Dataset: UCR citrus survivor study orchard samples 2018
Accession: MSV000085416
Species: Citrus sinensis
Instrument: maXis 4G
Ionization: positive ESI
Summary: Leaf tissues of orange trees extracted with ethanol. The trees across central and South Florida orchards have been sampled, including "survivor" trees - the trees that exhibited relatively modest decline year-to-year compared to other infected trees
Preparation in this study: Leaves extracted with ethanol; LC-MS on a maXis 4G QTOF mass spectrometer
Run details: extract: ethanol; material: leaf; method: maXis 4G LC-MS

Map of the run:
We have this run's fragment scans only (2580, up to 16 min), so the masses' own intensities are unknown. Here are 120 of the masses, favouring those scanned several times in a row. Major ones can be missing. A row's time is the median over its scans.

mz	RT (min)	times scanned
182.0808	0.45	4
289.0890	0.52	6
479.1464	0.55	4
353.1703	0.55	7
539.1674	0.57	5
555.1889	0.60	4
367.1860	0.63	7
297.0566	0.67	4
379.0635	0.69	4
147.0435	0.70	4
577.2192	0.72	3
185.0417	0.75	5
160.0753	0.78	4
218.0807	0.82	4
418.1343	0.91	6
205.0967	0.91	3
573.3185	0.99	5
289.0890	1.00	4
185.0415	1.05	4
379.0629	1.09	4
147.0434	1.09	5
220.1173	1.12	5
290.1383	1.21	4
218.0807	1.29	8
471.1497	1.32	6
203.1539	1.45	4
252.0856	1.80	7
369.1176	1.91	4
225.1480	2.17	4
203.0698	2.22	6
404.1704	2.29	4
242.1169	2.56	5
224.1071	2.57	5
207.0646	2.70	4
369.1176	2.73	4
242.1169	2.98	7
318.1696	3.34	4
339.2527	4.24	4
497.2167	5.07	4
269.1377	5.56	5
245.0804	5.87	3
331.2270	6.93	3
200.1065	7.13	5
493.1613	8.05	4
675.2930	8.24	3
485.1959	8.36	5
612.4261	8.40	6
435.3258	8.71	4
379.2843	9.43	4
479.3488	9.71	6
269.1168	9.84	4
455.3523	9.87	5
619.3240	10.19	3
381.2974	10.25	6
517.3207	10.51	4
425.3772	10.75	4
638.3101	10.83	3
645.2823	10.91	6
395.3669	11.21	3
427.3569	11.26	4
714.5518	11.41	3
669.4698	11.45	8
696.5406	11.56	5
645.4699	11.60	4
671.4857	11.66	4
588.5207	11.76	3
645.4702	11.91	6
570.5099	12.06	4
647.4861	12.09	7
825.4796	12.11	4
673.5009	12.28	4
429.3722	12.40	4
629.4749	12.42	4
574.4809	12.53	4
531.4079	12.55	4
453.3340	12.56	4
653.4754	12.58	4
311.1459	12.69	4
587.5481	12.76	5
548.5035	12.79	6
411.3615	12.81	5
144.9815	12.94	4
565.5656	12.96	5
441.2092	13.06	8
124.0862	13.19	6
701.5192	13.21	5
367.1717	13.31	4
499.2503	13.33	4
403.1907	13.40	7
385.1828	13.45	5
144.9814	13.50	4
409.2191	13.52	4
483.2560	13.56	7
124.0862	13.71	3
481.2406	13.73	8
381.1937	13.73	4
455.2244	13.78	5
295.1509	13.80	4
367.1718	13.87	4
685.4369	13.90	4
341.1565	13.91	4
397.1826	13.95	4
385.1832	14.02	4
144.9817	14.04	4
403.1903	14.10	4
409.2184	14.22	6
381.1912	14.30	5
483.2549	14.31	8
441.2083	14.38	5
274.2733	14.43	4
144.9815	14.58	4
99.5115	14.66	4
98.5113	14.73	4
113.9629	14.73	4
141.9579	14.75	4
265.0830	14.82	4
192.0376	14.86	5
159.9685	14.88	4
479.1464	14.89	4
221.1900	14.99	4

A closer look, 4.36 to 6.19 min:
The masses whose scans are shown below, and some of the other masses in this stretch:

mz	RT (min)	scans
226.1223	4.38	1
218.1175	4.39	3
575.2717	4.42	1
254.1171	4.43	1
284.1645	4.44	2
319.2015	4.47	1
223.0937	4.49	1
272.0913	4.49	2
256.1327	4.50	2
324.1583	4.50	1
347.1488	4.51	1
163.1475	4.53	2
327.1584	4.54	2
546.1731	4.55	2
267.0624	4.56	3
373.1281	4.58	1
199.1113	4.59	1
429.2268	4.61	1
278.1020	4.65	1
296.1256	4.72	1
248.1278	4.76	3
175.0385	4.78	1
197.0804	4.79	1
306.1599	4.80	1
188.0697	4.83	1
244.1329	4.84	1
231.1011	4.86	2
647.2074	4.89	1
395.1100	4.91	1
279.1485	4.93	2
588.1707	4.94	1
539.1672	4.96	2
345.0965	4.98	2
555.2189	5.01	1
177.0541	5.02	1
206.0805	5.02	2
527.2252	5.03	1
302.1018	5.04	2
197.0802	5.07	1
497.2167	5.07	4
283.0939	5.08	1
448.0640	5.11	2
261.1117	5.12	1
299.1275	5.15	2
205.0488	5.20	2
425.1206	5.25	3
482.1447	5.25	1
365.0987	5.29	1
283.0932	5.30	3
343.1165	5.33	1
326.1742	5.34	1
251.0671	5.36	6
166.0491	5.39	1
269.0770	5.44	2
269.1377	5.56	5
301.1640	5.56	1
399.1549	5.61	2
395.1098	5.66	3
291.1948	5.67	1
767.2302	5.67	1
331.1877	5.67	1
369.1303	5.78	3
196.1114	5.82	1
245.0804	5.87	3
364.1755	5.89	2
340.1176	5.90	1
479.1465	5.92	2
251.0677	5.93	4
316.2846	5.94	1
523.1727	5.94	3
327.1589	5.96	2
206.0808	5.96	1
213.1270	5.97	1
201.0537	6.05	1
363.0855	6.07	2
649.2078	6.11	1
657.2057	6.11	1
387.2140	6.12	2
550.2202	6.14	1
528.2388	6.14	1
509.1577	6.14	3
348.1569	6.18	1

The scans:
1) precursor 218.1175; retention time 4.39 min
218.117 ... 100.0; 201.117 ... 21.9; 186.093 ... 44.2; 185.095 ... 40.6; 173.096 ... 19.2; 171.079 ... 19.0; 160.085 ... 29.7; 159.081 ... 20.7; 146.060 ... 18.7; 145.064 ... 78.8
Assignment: Ion formula C13H16NO2+; adduct and structure open. A better scan would help confirm this.

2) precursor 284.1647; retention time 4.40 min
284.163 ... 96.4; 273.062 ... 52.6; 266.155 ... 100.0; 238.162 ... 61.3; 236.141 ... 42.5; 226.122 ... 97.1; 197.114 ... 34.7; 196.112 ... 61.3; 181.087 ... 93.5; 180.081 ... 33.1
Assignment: Ion formula C18H22NO2+; adduct and structure open. A better scan would help confirm this.

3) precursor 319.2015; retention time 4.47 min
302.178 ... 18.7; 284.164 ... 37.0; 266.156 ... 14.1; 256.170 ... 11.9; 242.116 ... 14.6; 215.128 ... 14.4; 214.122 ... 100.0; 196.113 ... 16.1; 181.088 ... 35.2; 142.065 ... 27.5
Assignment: Best ion formula, uncertain: C18H27N2O3+.
Fragment ions: 142.065 C10H8N+; 214.122 C14H16NO+; 242.116 C15H16NO2+; 284.164 C18H22NO2+

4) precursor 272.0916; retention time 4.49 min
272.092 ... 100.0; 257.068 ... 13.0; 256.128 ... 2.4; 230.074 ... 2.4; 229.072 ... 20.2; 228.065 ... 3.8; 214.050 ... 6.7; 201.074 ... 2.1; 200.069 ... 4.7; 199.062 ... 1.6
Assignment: Ranked ion formulas (unconfirmed): C15H14NO4+, score 0.92. If right, neutral C15H13NO4, [M+H]+. If C15H14NO4+: assigned ions: 214.050 C12H8NO3+, 200.069 C12H10NO2+. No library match.

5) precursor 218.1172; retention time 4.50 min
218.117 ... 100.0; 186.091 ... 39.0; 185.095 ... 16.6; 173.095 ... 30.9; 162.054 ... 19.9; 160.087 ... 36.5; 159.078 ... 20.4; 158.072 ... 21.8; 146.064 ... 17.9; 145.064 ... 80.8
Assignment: Ion C13H16NO2+, likely [M+H]+ of C13H15NO2; structure open.
Fragment ions: 145.064 C10H9O+; 158.072 C11H10O+•; 160.087 C11H12O+•; 162.054 C9H8NO2+; 173.095 C12H13O+; 186.091 C12H12NO+; 218.117 C13H16NO2+ (precursor)

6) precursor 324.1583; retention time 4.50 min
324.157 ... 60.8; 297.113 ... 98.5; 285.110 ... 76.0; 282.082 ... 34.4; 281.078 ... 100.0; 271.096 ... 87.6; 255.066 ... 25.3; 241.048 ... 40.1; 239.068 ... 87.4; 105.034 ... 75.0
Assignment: Best ion formula, uncertain: C20H22NO3+. Much of the strong signal is not assigned to this ion.

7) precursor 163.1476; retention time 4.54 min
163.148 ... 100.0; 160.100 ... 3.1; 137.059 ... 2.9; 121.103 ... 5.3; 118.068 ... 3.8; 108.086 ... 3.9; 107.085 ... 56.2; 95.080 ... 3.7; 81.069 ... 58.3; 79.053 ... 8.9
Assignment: Ion formula C12H19+; adduct and structure open. A better scan would help confirm this.
Fragment ions: 81.069 C6H9+; 107.085 C8H11+; 163.148 C12H19+ (precursor)

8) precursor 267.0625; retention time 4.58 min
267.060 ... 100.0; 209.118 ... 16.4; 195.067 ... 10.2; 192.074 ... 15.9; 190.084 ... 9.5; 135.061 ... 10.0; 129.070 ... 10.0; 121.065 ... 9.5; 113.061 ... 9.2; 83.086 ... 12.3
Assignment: Ion formula C14H12NaO4+; adduct and structure open. This ion alone may not settle the call.

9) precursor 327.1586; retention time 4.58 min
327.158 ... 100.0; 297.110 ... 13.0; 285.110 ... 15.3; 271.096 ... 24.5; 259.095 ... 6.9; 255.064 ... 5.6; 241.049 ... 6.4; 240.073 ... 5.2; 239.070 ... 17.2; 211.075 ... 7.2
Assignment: Ion C20H23O4+, likely [M+H]+ of C20H22O4; structure open.

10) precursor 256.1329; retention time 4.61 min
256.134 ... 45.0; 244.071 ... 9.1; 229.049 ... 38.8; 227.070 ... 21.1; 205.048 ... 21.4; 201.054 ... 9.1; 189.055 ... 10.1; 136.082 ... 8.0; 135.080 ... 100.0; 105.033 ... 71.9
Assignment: Ion formula C16H18NO2+; adduct and structure open. A better scan would help confirm this.
Fragment ions: 105.033 C7H5O+; 135.080 C9H11O+; 256.134 C16H18NO2+ (precursor)

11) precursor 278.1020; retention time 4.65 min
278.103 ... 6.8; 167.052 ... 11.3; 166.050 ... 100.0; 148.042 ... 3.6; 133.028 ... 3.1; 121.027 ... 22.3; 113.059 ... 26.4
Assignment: Formula C14H15NO5 ([M+H]+), rings plus double bonds: 8. No structure assigned.
Fragment ions: 113.059 C6H9O2+; 121.027 C7H5O2+; 166.050 C8H8NO3+; 278.103 C14H16NO5+ (precursor)

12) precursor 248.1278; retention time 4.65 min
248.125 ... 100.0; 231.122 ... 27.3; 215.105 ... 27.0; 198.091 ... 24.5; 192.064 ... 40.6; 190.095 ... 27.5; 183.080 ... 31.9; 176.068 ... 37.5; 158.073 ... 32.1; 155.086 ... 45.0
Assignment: Ion formula C14H18NO3+; adduct and structure open.

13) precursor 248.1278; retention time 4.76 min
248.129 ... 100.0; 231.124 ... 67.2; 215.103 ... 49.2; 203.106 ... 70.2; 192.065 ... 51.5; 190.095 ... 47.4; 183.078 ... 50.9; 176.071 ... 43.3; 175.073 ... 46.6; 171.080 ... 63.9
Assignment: Precursor loses CH3NO to 203.106, C4H8 to 192.065. Ranked ion formulas (unconfirmed): C14H18NO3+, score 0.90. If right, neutral C14H17NO3, [M+H]+. If C14H18NO3+: fragments: 203.106 C13H15O2+, 192.065 C10H10NO3+, 171.080 C12H11O+. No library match.

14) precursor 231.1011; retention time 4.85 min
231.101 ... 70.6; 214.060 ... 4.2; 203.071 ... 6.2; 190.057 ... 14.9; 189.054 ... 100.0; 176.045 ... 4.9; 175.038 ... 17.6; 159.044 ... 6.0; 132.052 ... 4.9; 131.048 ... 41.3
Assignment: Ion formula C14H15O3+; adduct and structure open. Class: Coumarins and derivatives.
Fragment ions: 131.048 C9H7O+; 159.044 C10H7O2+; 175.038 C10H7O3+; 189.054 C11H9O3+; 231.101 C14H15O3+ (precursor)

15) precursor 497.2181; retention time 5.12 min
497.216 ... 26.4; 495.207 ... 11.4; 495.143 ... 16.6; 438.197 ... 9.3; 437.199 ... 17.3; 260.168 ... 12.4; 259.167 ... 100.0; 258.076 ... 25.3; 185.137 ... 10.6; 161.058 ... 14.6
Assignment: Best ion formula, uncertain: C28H33O8+. A better scan would help confirm this.

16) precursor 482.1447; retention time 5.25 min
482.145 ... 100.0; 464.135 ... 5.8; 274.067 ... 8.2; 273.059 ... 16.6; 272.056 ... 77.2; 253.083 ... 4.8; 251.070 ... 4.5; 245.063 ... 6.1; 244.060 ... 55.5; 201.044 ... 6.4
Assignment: Ion C25H24NO9+, likely [M+H]+ of C25H23NO9; structure open.

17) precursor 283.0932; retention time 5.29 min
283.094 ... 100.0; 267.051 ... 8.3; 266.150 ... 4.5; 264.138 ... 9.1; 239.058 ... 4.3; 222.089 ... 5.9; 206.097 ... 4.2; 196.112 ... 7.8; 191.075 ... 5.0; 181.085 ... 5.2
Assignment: Ion formula C15H16NaO4+; adduct and structure open. A better scan would help confirm this.

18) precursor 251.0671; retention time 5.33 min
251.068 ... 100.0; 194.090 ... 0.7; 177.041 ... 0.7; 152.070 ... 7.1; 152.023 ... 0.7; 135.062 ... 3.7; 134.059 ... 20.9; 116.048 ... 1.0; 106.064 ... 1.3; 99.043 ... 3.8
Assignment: Best ion formula, uncertain: C14H12NaO3+. This ion alone may not settle the call.

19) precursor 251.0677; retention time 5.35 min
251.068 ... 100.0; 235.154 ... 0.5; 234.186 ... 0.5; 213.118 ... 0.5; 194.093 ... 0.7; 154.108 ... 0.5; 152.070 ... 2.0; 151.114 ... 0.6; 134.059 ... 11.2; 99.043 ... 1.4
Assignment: Best ion formula, uncertain: C14H12NaO3+. This ion alone may not settle the call.

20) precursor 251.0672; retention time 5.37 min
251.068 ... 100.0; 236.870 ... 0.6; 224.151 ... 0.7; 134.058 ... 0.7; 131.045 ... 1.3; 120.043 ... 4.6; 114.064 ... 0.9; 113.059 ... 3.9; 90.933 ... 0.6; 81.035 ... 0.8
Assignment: Small ions: 113.059 C6H9O2+. No formula scored well. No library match.

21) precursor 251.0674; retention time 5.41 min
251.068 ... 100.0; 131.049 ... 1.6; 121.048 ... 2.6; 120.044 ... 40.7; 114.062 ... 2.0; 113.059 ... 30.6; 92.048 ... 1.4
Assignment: Best ion formula, uncertain: C14H12NaO3+. This ion alone may not settle the call.

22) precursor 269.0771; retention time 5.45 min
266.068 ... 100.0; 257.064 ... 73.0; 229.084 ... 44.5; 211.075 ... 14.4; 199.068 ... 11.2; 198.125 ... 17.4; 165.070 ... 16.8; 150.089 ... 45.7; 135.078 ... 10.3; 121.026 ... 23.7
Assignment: Best ion formula, uncertain: C14H14NaO4+. A better scan would help confirm this. Much of the strong signal is not assigned to this ion.

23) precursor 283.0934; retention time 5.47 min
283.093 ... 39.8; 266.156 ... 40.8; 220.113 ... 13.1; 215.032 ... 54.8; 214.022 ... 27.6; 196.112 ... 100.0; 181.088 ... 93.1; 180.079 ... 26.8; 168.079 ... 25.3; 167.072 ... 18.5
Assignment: Ion C15H16NaO4+, likely [M+Na]+ of C15H16O4; structure open. Much of the strong signal is not assigned to this ion.

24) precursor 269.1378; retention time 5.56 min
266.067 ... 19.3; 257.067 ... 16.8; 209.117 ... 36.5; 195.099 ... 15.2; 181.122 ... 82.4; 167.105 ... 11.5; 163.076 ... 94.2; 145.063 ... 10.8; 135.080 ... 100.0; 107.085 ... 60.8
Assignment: Best ion formula, uncertain: C14H21O5+. A better scan would help confirm this.
Fragment ions: 107.085 C8H11+; 135.080 C9H11O+; 167.105 C10H15O2+; 181.122 C11H17O2+; 209.117 C12H17O3+

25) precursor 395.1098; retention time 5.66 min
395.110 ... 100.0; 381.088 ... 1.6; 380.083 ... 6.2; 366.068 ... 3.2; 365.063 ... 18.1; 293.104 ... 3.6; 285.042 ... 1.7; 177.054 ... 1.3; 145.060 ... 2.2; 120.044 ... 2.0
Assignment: Ion C20H20NaO7+, likely [M+Na]+ of C20H20O7; structure open.
Fragment ions: 177.054 C10H9O3+; 365.063 C18H14NaO7+; 395.110 C20H20NaO7+ (precursor)

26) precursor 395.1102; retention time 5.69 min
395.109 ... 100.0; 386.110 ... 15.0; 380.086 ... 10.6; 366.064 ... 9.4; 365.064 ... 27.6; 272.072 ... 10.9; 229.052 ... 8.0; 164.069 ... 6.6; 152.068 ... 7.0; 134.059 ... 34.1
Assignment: Best ion formula, uncertain: C20H20NaO7+. A better scan would help confirm this.

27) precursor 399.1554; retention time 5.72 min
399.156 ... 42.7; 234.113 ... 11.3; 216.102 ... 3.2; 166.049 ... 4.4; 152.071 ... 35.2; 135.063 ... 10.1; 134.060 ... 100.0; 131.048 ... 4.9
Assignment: Best ion formula, uncertain: C21H23N2O6+.
Fragment ions: 131.048 C9H7O+; 134.060 C8H8NO+; 166.049 C8H8NO3+; 234.113 C16H14N2+•; 399.156 C21H23N2O6+ (precursor)

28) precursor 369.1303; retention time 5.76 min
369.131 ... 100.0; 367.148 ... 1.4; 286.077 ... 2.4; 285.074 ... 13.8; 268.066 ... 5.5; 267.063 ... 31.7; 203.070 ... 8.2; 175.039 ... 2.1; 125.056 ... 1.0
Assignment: Ion C19H22NaO6+, likely [M+Na]+ of C19H22O6; structure open.
Ranked candidates for C19H22O6 [M+Na]+: CCC(C)C(=O)OC1c2c(ccc3ccc(=O)oc23)OC(C)(C)C1O 8%; CC(C)CC(=O)OC1c2c(ccc3ccc(=O)oc23)OC(C)(C)C1O 4%; CCC(C)C(=O)OC1C(O)c2c(ccc3ccc(=O)oc23)OC1(C)C 4%; other 84%
Fragment ions: 175.039 C10H7O3+; 203.070 C12H11O3+; 267.063 C16H11O4+; 285.074 C16H13O5+; 369.131 C19H22NaO6+ (precursor)

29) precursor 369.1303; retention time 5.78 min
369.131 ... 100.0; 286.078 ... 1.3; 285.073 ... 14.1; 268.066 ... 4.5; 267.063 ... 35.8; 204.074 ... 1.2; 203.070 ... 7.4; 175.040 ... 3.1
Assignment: Ion C19H22NaO6+, likely [M+Na]+ of C19H22O6; structure open. Class: Coumarins and derivatives.
Ranked candidates for C19H22O6 [M+Na]+: CCC(C)C(=O)OC1c2c(ccc3ccc(=O)oc23)OC(C)(C)C1O 8%; CC(C)CC(=O)OC1c2c(ccc3ccc(=O)oc23)OC(C)(C)C1O 4%; CCC(C)C(=O)OC1C(O)c2c(ccc3ccc(=O)oc23)OC1(C)C 4%; other 84%
Fragment ions: 203.070 C12H11O3+; 267.063 C16H11O4+; 285.073 C16H13O5+; 369.131 C19H22NaO6+ (precursor)

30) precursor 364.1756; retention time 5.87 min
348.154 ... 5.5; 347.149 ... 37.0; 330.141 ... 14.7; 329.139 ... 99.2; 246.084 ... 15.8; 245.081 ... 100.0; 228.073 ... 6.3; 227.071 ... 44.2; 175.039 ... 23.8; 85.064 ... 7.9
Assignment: Best ion formula, uncertain: C19H26NO6+. This ion alone may not settle the call.

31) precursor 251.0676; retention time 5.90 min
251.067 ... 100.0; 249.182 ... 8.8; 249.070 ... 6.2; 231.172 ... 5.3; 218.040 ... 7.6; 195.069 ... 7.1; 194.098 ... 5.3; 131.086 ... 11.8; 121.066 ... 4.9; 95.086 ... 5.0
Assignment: Ion formula C14H12NaO3+; adduct and structure open. This ion alone may not settle the call.

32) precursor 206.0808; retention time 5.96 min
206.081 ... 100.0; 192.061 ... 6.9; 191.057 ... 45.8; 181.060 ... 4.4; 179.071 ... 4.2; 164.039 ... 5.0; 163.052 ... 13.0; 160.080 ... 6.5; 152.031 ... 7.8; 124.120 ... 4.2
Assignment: Ion C11H12NO3+, likely [M+H]+ of C11H11NO3; structure open.
Fragment ions: 191.057 C10H9NO3+•; 206.081 C11H12NO3+ (precursor)

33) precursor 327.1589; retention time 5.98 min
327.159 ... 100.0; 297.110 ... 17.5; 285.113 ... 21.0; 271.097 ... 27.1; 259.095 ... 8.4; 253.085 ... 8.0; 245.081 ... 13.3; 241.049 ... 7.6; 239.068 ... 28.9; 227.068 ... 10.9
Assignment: Ion C20H23O4+, likely [M+H]+ of C20H22O4; structure open.

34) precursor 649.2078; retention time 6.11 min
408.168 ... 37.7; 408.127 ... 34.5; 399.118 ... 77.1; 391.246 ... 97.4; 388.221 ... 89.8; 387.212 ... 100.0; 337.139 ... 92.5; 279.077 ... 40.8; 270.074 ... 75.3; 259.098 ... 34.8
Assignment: No formula scored well. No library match.

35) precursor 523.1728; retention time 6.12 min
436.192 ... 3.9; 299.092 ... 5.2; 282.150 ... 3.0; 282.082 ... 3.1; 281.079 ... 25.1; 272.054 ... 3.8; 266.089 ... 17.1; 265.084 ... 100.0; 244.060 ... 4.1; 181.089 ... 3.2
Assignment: Best ion formula, uncertain: C30H28NaO7+. A better scan would help confirm this.
Fragment ions: 265.084 C17H13O3+; 281.079 C17H13O4+

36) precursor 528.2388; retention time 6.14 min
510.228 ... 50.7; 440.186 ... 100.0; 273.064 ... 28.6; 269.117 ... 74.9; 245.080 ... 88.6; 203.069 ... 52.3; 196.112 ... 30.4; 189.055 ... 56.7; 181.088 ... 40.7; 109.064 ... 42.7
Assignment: Precursor loses H2O to 510.228. Ranked ion formulas (unconfirmed): C27H39NNaO6S+, score 0.11. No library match.

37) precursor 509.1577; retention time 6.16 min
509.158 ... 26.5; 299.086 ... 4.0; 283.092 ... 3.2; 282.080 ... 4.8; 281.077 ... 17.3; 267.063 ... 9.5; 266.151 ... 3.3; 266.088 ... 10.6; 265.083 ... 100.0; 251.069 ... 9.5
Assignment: Ion C29H26NaO7+, likely [M+Na]+ of C29H26O7; structure open.
Fragment ions: 251.069 C16H11O3+; 265.083 C15H14NaO3+; 267.063 C16H11O4+; 281.077 C15H14NaO4+; 509.158 C29H26NaO7+ (precursor)

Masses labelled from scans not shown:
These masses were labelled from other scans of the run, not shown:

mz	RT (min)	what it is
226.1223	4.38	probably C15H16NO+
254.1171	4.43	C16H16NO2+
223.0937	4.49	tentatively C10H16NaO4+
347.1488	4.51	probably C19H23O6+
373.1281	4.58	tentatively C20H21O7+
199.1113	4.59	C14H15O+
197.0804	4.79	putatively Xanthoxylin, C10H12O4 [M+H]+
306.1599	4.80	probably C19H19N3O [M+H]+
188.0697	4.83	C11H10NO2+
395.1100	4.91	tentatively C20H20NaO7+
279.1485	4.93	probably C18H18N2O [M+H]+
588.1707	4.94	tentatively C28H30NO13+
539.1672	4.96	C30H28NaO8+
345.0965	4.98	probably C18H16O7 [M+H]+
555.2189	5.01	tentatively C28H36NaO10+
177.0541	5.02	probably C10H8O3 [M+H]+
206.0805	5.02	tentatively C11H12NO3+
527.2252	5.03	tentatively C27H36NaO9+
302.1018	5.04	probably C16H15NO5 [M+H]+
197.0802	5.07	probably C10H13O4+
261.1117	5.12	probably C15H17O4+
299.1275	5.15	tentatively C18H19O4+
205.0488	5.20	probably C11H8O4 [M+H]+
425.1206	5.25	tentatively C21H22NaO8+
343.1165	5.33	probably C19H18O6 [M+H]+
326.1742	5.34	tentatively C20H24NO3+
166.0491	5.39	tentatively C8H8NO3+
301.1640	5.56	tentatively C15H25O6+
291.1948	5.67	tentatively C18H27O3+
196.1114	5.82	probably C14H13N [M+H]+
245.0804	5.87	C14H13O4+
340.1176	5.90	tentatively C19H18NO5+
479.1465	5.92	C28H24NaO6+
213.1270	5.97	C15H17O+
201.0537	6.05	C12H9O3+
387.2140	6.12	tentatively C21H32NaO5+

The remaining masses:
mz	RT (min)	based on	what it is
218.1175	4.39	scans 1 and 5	probably C13H15NO2 [M+H]+
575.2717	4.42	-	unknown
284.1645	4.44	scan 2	probably C18H22NO2+
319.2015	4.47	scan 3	tentatively C18H27N2O3+
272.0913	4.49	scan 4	unknown
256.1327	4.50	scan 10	probably C16H18NO2+
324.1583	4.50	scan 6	tentatively C20H22NO3+ (the spectrum may be mixed)
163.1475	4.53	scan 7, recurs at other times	probably C12H19+ (perhaps background, or a peak's tail)
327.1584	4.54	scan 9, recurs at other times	probably C20H22O4 [M+H]+ (perhaps background, or a peak's tail)
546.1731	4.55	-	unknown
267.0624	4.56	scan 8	probably C14H12NaO4+
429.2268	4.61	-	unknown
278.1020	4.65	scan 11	probably C14H15NO5 [M+H]+
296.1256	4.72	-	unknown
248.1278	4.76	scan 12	probably C14H18NO3+
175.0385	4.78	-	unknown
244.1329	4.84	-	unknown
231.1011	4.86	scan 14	C14H15O3+
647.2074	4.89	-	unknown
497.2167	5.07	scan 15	tentatively C28H33O8+
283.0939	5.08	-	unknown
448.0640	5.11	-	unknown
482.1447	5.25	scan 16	probably C25H23NO9 [M+H]+
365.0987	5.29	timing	probably [M+Na]+ of the molecule that gives 343.1165 (C19H18O6)
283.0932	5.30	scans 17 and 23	probably C15H16O4 [M+Na]+ (the spectrum may be mixed)
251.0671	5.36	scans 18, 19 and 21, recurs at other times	tentatively C14H12NaO3+ (perhaps background, or a peak's tail)
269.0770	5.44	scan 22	tentatively C14H14NaO4+ (the spectrum may be mixed)
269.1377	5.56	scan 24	tentatively C14H21O5+
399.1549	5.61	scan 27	tentatively C21H23N2O6+
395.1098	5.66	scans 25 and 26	probably C20H20O7 [M+Na]+
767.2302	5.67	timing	probably [2M+Na]+ of the molecule that gives 395.1098 (C20H20O7)
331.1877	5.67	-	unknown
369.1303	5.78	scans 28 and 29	probably C19H22O6 [M+Na]+
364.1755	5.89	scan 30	tentatively C19H26NO6+
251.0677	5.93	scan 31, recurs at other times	probably C14H12NaO3+ (perhaps background, or a peak's tail)
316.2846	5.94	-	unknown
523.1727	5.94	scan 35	tentatively C30H28NaO7+
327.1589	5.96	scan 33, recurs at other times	probably C20H22O4 [M+H]+ (perhaps background, or a peak's tail)
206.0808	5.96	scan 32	probably C11H11NO3 [M+H]+
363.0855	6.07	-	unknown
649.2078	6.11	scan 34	unknown
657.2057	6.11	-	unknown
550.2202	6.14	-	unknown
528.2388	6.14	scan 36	unknown
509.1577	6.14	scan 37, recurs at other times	probably C29H26O7 [M+Na]+ (perhaps background, or a peak's tail)
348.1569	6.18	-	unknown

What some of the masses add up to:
- At 5.33 min, 2 masses probably come from one molecule, C19H18O6: 343.1165 [M+H]+ and 365.0987 [M+Na]+.
- At 5.66 min, 2 masses probably come from one molecule, C20H20O7: 395.1098 [M+Na]+ and 767.2302 [2M+Na]+.